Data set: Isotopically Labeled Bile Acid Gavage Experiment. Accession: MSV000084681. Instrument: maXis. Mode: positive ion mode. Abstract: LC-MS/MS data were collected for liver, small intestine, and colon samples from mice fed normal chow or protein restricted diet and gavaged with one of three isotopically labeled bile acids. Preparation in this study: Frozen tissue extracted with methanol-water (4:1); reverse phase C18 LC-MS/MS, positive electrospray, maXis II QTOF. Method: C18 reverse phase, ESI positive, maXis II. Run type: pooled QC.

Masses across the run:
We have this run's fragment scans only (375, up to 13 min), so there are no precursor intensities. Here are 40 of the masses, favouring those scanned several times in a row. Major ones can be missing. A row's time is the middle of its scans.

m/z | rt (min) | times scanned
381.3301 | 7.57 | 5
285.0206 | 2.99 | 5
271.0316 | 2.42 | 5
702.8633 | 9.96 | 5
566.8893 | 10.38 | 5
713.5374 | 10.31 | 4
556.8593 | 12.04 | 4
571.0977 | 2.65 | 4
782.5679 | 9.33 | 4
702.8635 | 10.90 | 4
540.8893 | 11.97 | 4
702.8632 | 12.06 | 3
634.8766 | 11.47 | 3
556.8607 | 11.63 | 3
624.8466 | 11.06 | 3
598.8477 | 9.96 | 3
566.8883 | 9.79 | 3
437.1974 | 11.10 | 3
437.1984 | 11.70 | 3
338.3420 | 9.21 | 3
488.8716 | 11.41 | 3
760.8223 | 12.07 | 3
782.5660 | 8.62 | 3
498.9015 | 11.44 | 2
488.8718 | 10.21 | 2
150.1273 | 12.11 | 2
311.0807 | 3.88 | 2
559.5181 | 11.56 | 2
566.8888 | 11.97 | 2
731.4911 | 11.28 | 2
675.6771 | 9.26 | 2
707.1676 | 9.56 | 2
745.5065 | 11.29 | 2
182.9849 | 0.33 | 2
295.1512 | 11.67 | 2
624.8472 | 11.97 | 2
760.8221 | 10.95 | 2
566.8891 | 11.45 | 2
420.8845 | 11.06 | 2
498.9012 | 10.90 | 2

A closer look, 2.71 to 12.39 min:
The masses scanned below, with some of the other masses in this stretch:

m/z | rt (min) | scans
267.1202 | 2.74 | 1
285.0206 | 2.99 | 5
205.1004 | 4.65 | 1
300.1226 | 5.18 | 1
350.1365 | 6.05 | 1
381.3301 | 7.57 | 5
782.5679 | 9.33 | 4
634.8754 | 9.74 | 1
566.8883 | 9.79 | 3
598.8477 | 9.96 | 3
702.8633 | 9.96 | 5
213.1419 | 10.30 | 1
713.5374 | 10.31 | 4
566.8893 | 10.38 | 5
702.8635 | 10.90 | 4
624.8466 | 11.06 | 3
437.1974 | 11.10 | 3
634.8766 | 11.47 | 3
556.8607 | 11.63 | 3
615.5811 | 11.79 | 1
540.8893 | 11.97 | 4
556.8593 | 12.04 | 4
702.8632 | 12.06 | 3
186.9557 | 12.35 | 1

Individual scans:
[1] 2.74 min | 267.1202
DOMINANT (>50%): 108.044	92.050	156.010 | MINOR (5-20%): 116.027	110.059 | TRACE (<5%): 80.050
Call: Unassigned.

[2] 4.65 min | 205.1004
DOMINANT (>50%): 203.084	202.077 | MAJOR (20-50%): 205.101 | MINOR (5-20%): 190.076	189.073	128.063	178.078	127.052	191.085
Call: Ion formula C16H13+; adduct and structure open. Possibly formed in the source.

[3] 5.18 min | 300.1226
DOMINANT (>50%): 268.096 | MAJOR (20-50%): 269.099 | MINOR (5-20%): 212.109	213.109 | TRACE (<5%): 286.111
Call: Candidate ion formulas, none certain: C17H18NO4+, score 0.71. Top candidate: [M+H]+ of C17H17NO4. Precursor loses CH4O to 268.096.

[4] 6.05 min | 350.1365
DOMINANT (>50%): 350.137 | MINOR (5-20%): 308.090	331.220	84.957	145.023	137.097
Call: Tentative composition C19H21NNaO4+.

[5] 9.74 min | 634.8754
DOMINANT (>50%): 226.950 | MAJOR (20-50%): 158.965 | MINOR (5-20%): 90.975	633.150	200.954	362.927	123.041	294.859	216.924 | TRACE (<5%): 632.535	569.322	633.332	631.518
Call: Likely salt cluster ion.

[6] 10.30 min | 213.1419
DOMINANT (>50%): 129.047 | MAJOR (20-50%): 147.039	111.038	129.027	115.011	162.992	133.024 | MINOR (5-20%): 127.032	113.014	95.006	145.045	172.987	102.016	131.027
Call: Tentative composition C11H21N2S+. Some main peaks are unassigned, so the spectrum may be mixed.

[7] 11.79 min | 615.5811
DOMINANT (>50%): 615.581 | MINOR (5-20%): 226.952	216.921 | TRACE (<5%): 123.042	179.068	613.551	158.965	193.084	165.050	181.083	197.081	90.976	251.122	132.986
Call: Unknown.

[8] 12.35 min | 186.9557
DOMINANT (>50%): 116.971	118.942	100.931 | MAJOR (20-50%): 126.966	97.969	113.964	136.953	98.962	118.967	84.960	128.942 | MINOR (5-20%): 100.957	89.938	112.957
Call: Likely inorganic or metal-containing ion.

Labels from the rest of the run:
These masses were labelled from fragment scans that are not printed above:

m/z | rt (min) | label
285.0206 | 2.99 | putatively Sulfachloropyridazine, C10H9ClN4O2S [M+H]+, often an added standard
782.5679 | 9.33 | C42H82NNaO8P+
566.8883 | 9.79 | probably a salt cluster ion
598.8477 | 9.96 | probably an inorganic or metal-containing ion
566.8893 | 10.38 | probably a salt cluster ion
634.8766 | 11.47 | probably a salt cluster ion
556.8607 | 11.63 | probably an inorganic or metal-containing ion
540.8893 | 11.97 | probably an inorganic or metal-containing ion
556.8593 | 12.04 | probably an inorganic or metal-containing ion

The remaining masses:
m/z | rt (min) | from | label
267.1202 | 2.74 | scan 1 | not assigned
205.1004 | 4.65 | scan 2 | probably C16H13+
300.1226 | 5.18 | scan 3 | not assigned
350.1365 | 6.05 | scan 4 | tentatively C19H21NNaO4+
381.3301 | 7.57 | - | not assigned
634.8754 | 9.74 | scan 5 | probably a salt cluster ion
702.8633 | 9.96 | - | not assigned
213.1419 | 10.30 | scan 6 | tentatively C11H21N2S+ (the spectrum may be mixed)
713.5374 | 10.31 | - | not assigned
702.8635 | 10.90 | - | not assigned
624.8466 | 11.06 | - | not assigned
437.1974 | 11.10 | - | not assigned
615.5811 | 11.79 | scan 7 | not assigned
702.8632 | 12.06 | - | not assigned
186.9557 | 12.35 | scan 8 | probably an inorganic or metal-containing ion